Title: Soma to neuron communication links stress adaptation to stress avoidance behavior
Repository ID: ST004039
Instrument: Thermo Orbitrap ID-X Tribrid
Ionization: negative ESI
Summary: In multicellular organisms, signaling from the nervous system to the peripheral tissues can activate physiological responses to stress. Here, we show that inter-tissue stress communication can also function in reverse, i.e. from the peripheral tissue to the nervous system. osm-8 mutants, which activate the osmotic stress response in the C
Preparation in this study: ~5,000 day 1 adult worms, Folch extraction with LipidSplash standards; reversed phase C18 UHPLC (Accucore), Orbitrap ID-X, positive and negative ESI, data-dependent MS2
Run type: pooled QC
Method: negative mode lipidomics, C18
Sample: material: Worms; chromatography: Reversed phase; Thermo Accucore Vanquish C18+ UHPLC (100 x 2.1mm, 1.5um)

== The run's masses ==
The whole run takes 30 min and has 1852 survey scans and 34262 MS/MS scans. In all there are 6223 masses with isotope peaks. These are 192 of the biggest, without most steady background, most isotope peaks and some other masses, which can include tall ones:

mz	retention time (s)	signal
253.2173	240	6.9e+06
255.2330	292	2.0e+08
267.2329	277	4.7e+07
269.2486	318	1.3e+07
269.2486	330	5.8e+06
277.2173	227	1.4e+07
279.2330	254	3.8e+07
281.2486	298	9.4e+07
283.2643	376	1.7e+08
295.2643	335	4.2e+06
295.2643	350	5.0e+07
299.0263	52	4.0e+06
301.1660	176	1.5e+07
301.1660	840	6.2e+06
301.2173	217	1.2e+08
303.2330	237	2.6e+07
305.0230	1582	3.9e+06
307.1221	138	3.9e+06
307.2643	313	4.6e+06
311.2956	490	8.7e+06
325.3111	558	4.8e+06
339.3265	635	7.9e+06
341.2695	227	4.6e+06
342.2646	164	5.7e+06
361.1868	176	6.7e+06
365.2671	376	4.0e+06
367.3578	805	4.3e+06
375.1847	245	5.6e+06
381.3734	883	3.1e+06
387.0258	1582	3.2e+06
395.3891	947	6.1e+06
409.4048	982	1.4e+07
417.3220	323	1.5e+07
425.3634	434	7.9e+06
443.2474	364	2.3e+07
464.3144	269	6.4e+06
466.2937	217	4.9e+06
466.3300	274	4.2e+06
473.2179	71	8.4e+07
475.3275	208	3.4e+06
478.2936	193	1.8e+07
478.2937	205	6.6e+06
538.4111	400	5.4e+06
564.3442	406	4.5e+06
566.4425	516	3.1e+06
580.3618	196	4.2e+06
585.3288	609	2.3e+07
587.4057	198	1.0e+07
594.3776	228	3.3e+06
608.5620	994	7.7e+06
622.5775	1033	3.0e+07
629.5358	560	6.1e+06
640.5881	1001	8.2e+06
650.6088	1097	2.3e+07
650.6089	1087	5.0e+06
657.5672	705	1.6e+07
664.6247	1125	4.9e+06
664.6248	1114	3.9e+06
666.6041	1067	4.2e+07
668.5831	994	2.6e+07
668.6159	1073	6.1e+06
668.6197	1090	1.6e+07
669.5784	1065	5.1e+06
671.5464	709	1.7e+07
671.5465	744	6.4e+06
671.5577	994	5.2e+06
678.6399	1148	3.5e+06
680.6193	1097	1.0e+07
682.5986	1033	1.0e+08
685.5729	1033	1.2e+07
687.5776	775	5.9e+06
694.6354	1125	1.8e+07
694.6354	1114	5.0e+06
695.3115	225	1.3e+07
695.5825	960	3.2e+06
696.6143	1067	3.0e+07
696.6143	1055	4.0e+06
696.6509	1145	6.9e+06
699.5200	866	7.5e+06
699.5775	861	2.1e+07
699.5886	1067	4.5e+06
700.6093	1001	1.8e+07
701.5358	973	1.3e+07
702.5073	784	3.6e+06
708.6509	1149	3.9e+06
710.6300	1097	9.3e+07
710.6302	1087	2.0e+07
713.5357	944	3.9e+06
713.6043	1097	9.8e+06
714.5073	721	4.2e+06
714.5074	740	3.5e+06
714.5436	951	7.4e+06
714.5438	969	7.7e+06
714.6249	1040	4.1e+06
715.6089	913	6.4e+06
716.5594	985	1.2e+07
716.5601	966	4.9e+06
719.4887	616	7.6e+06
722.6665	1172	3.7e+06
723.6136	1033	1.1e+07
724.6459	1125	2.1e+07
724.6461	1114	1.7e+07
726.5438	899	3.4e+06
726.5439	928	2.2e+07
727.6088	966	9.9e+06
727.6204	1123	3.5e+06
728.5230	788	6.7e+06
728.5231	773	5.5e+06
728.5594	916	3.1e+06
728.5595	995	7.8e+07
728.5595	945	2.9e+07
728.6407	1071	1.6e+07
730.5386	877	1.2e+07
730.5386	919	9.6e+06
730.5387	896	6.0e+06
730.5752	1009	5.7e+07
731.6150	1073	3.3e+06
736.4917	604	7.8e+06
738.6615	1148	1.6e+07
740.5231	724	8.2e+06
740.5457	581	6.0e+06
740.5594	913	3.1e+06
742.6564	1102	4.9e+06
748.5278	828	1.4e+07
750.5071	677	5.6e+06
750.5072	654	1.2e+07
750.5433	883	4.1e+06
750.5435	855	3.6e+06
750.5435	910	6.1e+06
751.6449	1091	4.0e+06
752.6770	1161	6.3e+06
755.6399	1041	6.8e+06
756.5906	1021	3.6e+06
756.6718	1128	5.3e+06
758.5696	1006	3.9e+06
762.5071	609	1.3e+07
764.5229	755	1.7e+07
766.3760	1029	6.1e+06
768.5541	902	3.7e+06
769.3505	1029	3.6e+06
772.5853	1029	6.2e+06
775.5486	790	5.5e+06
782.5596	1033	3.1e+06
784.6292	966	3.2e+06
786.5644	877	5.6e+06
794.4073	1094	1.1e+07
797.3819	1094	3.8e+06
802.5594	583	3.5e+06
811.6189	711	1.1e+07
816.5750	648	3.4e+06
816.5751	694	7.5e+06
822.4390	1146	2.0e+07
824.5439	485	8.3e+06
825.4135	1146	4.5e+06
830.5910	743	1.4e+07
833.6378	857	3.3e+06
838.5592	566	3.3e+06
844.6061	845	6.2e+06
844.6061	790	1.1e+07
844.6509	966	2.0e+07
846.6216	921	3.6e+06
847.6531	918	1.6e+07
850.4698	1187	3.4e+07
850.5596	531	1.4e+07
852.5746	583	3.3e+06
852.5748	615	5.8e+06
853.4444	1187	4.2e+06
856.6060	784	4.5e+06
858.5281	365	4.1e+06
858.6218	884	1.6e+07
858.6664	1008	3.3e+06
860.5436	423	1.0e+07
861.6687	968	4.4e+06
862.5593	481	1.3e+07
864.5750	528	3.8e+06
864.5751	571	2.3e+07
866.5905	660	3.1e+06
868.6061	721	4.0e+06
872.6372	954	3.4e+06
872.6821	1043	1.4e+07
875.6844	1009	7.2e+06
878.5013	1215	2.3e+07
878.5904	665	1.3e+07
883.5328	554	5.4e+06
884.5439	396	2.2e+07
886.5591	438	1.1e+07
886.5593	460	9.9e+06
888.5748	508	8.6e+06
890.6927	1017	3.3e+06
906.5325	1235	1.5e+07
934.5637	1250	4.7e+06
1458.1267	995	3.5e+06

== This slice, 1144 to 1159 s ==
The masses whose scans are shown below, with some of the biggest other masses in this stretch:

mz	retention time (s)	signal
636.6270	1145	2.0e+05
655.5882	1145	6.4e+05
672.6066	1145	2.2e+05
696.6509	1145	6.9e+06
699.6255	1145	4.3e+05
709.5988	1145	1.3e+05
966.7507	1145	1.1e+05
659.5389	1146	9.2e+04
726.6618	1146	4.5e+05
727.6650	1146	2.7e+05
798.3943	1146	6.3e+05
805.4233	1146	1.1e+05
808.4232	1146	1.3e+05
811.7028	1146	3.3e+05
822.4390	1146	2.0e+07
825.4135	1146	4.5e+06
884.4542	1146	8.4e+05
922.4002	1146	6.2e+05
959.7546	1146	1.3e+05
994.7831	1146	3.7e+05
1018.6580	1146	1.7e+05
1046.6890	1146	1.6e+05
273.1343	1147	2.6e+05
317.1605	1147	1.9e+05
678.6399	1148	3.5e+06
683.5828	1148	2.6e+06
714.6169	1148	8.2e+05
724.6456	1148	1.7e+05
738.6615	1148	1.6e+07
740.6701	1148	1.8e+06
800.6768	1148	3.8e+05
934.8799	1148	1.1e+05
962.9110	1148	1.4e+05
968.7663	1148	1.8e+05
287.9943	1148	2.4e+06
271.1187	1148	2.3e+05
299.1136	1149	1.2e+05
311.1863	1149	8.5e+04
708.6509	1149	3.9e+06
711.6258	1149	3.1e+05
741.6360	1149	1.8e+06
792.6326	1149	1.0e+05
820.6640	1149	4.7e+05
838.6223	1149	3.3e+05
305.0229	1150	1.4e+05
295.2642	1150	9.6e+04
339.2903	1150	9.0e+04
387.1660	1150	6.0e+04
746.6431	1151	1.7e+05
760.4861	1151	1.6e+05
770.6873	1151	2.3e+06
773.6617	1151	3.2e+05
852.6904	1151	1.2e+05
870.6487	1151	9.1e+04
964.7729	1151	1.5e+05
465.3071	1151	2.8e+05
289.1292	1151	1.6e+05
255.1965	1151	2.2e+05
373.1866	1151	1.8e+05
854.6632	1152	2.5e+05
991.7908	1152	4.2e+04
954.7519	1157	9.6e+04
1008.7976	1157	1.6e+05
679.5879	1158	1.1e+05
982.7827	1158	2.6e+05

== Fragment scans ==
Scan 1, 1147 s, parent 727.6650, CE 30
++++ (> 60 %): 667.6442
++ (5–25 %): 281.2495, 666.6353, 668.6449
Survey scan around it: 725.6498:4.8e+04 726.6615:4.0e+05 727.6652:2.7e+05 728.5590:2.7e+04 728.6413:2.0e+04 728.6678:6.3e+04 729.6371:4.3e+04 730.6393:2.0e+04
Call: Ion formula probably C44H88NO6-. What was isolated is the M+1 isotope of that ion.

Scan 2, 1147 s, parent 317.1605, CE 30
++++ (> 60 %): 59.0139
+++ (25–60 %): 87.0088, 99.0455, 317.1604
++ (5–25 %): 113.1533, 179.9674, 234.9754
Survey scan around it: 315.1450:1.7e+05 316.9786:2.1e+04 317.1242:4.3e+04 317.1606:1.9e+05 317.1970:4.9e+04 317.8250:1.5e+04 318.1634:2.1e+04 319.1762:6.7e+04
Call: Ion formula probably C15H25O7-.
Annotated peaks: 317.1604 precursor; 99.0455 C5H7O2-; 87.0088 C3H3O3-; 59.0139 C2H3O2-

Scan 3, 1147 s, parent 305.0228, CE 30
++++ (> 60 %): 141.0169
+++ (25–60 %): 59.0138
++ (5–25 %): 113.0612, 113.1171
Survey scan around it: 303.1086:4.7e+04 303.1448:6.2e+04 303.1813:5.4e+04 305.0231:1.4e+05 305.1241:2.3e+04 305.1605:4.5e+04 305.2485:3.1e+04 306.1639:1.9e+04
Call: Probably not a sample metabolite as such: salt cluster ion, C8H12O8Na3-.

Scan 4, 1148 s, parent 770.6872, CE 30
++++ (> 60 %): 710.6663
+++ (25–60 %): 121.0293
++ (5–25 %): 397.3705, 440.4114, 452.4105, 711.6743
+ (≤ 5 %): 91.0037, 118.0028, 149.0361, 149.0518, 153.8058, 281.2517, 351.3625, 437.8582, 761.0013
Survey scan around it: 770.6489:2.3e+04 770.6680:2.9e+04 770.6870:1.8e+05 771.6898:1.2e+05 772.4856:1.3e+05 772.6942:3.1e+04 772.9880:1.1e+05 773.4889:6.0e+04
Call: Likely formula C44H89NO5 ([M+CH3COO]-, ion C46H92NO7-). Likely class: Sphingolipids.
Annotated peaks: 710.6663 C44H88NO5- (loss of C2H4O2); 452.4105 C28H54NO3-; 440.4114 C27H54NO3-; 397.3705 C28H47N-•; 121.0293 C7H5O2-; 91.0037 C2H3O4-

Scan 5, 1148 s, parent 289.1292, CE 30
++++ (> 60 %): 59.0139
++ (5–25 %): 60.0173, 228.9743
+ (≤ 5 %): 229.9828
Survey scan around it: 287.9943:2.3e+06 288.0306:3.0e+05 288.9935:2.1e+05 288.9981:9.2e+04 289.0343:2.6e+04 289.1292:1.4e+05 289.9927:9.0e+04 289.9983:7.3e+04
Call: Ion formula probably C13H21O7-. This scan alone may not settle the call. The spectrum may be mixed.
Annotated peaks: 59.0139 C2H3O2-

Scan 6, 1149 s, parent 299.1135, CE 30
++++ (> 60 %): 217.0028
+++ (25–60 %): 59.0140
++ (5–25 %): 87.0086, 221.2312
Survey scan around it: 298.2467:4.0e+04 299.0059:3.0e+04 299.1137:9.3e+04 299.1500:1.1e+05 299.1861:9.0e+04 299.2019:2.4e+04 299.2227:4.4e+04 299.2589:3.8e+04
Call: Ion formula probably C14H19O7-. This scan alone may not settle the call. The spectrum may be mixed.

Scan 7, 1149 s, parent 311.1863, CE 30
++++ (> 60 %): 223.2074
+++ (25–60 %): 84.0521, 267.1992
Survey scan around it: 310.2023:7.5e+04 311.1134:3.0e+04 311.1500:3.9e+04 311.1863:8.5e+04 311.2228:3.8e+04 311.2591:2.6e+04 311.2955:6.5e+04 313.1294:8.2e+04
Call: Tentatively COC(C)(C)CCCC(C)CC=C(C(=O)O)C(C)=CC(=O)O (C17H28O5, [M-H]-). The spectrum may be mixed.
Annotated peaks: 223.2074 C15H27O- (loss of C2O4)
Ranked candidates for C17H28O5 [M-H]-: COC(C)(C)CCCC(C)CC=C(C(=O)O)C(C)=CC(=O)O: 0.52; 5-oxo-2-(1-oxododecan-2-yl)oxolane-2-carboxylic acid, CCCCCCCCCCC(C=O)C1(C(=O)O)CCC(=O)O1: 0.05; none of these: 0.43

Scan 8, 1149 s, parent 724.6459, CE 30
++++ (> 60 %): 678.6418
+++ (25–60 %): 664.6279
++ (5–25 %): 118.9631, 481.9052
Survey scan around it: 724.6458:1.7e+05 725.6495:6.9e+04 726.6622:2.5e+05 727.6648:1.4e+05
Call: Ion formula C44H86NO6-; adduct and structure open. Likely class: Sphingolipids.
Annotated peaks: 678.6418 C43H84NO4- (loss of CH2O2)

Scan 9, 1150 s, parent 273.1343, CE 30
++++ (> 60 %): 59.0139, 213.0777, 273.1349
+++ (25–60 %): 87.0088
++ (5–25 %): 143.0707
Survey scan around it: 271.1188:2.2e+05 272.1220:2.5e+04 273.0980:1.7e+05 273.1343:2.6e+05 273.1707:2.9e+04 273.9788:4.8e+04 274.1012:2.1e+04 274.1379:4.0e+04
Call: Ion formula C13H21O6-; adduct and structure open.
Annotated peaks: 273.1349 precursor; 213.0777 C10H13O5- (loss of C3H8O); 143.0707 C7H11O3-; 87.0088 C3H3O3-; 59.0139 C2H3O2-

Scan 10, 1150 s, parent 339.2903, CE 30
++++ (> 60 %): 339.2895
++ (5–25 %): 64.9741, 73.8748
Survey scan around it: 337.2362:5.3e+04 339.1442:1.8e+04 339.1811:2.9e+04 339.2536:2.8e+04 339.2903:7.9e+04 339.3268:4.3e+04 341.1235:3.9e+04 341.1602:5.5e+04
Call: Ion formula probably C21H39O3-. This scan alone may not settle the call. The spectrum may be mixed.

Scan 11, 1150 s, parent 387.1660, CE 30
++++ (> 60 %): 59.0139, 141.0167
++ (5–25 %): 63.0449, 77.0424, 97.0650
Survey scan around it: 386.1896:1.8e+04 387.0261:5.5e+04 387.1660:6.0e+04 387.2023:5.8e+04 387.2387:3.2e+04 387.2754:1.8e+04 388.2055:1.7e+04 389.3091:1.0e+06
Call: Ion formula C18H27O9-; adduct and structure open. This scan alone may not settle the call. The spectrum may be mixed.
Annotated peaks: 97.0650 C6H9O-; 63.0449 C2H7O2-; 59.0139 C2H3O2-

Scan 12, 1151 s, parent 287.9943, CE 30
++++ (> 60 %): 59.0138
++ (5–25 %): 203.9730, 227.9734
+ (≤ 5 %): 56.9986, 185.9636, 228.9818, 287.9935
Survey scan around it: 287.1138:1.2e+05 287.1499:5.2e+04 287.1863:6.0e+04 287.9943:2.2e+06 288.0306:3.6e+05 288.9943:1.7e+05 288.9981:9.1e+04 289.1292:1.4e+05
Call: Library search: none. Formula candidates: C8H8N3O5P2- 0.53; C6H11NO8PS- 0.29. If right, neutral C8H9N3O5P2, [M-H]-. If C8H8N3O5P2-: assigned ions: 227.9734 C6H4N3O3P2-, 203.9730 C4H4N3O3P2-, 59.0138 C2H3O2-. Neutral losses: C2H4O2 to 227.9734.

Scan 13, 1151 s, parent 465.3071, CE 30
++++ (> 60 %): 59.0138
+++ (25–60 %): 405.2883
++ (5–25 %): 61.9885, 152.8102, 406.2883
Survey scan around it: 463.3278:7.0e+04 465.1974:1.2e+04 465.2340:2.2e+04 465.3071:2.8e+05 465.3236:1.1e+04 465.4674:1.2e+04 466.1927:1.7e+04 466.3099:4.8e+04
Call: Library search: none. Formula candidates: C24H41N4O5- 0.29.

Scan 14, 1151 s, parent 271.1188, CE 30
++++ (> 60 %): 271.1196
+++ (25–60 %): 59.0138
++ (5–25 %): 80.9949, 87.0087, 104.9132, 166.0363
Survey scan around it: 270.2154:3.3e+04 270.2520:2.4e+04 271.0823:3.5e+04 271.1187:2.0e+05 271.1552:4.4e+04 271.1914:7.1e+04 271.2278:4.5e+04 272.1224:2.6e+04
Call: Ion formula C13H19O6-; adduct and structure open. This scan alone may not settle the call.

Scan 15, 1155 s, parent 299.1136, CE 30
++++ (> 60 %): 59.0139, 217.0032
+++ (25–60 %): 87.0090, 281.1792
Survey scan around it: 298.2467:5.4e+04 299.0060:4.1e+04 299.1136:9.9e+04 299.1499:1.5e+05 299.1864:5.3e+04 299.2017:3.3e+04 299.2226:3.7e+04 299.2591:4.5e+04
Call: Ion formula probably C14H19O7-. This scan alone may not settle the call. The spectrum may be mixed.
Annotated peaks: 87.0090 C3H3O3-; 59.0139 C2H3O2-

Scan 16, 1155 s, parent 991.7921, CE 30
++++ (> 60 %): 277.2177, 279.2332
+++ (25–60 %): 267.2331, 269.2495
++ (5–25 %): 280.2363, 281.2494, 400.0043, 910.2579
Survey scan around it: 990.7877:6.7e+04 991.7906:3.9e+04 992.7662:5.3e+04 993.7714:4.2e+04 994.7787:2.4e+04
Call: Ion formula probably C59H109NO8P-. What was isolated is the M+1 isotope of that ion.

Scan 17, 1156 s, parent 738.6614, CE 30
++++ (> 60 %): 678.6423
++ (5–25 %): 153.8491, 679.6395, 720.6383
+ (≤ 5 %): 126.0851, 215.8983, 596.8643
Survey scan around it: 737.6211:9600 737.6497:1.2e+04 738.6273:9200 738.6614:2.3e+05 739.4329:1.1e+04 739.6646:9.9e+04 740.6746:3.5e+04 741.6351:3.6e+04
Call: A weak lead: Cer 43:1;O3, C43H85NO4, [M+CH3COO]-.
Annotated peaks: 678.6423 C43H84NO4- (loss of C2H4O2)

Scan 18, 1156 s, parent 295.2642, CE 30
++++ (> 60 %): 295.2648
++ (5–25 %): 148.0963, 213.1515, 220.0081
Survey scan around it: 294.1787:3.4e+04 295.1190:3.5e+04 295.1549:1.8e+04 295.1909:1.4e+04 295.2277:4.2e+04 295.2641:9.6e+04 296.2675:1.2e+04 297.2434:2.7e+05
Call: Ion formula probably C19H35O2-. Possibly formed in the source. The spectrum may be mixed.

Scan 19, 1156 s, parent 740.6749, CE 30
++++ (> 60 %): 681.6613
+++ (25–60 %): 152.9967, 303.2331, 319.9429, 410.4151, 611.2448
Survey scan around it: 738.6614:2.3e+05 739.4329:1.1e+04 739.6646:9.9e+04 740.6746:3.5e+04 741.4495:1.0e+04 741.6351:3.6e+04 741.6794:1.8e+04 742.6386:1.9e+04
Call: Ion formula probably C45H90NO6-. This scan alone may not settle the call.

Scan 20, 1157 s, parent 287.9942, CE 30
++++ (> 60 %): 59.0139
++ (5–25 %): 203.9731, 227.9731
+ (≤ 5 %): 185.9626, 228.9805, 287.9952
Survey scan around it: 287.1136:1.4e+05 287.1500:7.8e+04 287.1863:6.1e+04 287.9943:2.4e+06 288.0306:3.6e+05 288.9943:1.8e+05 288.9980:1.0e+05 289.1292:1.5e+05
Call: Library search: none. Formula candidates: C8H8N3O5P2- 0.67. If right, neutral C8H9N3O5P2, [M-H]-. If C8H8N3O5P2-: peaks explained: 227.9731 C6H4N3O3P2-, 203.9731 C4H4N3O3P2-, 59.0139 C2H3O2-. Neutral losses: C2H4O2 to 227.9731.

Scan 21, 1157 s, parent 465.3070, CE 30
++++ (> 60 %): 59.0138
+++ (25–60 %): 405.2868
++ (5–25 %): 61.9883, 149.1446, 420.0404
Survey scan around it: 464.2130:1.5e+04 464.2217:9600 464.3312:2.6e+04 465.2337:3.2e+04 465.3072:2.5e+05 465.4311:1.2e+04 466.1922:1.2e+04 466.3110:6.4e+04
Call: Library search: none. Formula candidates: C23H45O9- 0.68; C24H41N4O5- 0.13. If C23H45O9-: assigned product ions: 405.2868 C21H41O7-, 59.0138 C2H3O2-. Neutral losses: C2H4O2 to 405.2868.

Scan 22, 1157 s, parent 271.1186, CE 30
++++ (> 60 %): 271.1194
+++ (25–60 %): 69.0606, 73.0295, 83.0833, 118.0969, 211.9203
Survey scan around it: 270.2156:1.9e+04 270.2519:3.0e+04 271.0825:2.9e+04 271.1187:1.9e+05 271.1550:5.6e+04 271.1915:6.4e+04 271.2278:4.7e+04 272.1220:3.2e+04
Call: Ion formula probably C13H19O6-. This scan alone may not settle the call. The spectrum may be mixed.

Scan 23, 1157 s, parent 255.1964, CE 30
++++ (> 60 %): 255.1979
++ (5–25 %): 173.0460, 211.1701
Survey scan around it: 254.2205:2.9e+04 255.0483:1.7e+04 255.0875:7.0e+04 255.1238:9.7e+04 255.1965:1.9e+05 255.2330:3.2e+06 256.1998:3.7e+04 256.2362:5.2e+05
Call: Ion formula probably C15H27O3-. This scan alone may not settle the call. The spectrum may be mixed.

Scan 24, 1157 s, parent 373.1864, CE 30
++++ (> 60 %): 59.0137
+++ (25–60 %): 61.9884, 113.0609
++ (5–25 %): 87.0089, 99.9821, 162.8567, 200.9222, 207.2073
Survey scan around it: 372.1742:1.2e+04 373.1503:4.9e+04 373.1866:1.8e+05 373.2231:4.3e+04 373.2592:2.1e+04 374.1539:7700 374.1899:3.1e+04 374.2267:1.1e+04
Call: Ion formula C18H29O8-; adduct and structure open. This scan alone may not settle the call.
Annotated peaks: 113.0609 C6H9O2-; 87.0089 C3H3O3-; 59.0137 C2H3O2-

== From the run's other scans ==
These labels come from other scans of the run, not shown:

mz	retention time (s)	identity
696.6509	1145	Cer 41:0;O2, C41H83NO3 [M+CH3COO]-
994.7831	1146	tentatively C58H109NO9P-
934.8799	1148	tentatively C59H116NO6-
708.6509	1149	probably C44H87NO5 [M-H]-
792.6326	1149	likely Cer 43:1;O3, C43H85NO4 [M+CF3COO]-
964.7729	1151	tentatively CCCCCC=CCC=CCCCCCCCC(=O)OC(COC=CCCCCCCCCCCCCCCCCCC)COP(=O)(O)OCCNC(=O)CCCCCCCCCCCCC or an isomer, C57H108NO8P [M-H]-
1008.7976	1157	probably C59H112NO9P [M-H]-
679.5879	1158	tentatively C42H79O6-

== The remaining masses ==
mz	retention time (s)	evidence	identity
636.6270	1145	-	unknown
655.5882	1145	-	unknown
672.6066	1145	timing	probably [M+Cl]- of the molecule that gives 696.6509 (Cer 41:0;O2)
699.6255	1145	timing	probably [M+NO3]- of the molecule that gives 696.6509 (Cer 41:0;O2)
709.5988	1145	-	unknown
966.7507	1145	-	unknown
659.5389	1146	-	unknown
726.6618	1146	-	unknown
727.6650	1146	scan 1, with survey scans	probably an isotope peak of 726.6618
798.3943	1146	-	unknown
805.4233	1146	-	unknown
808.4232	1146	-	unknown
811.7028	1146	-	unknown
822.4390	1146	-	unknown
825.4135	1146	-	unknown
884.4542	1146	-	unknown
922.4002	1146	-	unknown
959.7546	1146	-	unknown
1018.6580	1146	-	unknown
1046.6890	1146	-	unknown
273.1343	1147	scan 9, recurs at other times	C13H21O6- (perhaps background, or a peak's tail)
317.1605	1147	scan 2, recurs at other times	tentatively C15H25O7- (perhaps background, or a peak's tail)
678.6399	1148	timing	probably [M-H]- of the molecule that gives 792.6326 (likely Cer 43:1;O3)
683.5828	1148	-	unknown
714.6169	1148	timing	probably [M+Cl]- of the molecule that gives 792.6326 (likely Cer 43:1;O3)
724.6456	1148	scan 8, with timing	probably [M+HCOO]- of the molecule that gives 792.6326 (likely Cer 43:1;O3)
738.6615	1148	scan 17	tentatively Cer 43:1;O3, C43H85NO4 [M+CH3COO]-
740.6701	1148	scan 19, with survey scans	probably an isotope peak of 738.6615, and not the ion that its scan alone suggests
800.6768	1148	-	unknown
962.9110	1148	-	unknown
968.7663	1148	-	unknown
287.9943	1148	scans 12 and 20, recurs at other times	unknown (perhaps background, or a peak's tail)
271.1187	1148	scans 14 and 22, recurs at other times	probably C13H19O6- (perhaps background, or a peak's tail)
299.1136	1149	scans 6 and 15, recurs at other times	tentatively C14H19O7- (the spectrum may be mixed) (perhaps background, or a peak's tail)
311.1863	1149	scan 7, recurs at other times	tentatively COC(C)(C)CCCC(C)CC=C(C(=O)O)C(C)=CC(=O)O, C17H28O5 [M-H]- (the spectrum may be mixed) (perhaps background, or a peak's tail)
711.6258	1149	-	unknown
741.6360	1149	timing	probably [M+NO3]- of the molecule that gives 792.6326 (likely Cer 43:1;O3)
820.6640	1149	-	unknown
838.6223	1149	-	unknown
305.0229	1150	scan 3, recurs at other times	probably a salt cluster ion (perhaps background, or a peak's tail)
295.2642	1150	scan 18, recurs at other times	tentatively C19H35O2- (the spectrum may be mixed) (perhaps background, or a peak's tail)
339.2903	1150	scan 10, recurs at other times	tentatively C21H39O3- (the spectrum may be mixed) (perhaps background, or a peak's tail)
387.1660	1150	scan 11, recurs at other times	probably C18H27O9- (the spectrum may be mixed) (perhaps background, or a peak's tail)
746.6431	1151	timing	probably [M+Cl]- of the molecule that gives 770.6873 (C44H89NO5)
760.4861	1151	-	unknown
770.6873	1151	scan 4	probably C44H89NO5 [M+CH3COO]-
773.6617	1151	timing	probably [M+NO3]- of the molecule that gives 770.6873 (C44H89NO5)
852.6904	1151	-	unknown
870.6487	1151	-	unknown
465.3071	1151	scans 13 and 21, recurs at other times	unknown (perhaps background, or a peak's tail)
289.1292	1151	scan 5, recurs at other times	tentatively C13H21O7- (the spectrum may be mixed) (perhaps background, or a peak's tail)
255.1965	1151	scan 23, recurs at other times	tentatively C15H27O3- (the spectrum may be mixed) (perhaps background, or a peak's tail)
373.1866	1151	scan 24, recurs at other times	probably C18H29O8- (perhaps background, or a peak's tail)
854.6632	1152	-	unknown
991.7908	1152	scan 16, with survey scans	probably an isotope peak of 990.7885
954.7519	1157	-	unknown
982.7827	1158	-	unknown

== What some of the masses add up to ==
- At 1145 s, 3 masses probably come from one molecule, Cer 41:0;O2 (C41H83NO3): 696.6509 [M+CH3COO]-, 672.6066 [M+Cl]- and 699.6255 [M+NO3]-.
- At 1149 s, 5 masses probably come from one molecule, likely Cer 43:1;O3 (C43H85NO4): 792.6326 [M+CF3COO]-, 678.6399 [M-H]-, 724.6456 [M+HCOO]-, 714.6169 [M+Cl]- and 741.6360 [M+NO3]-.
- At 1151 s, 3 masses probably come from one molecule, C44H89NO5: 770.6873 [M+CH3COO]-, 746.6431 [M+Cl]- and 773.6617 [M+NO3]-.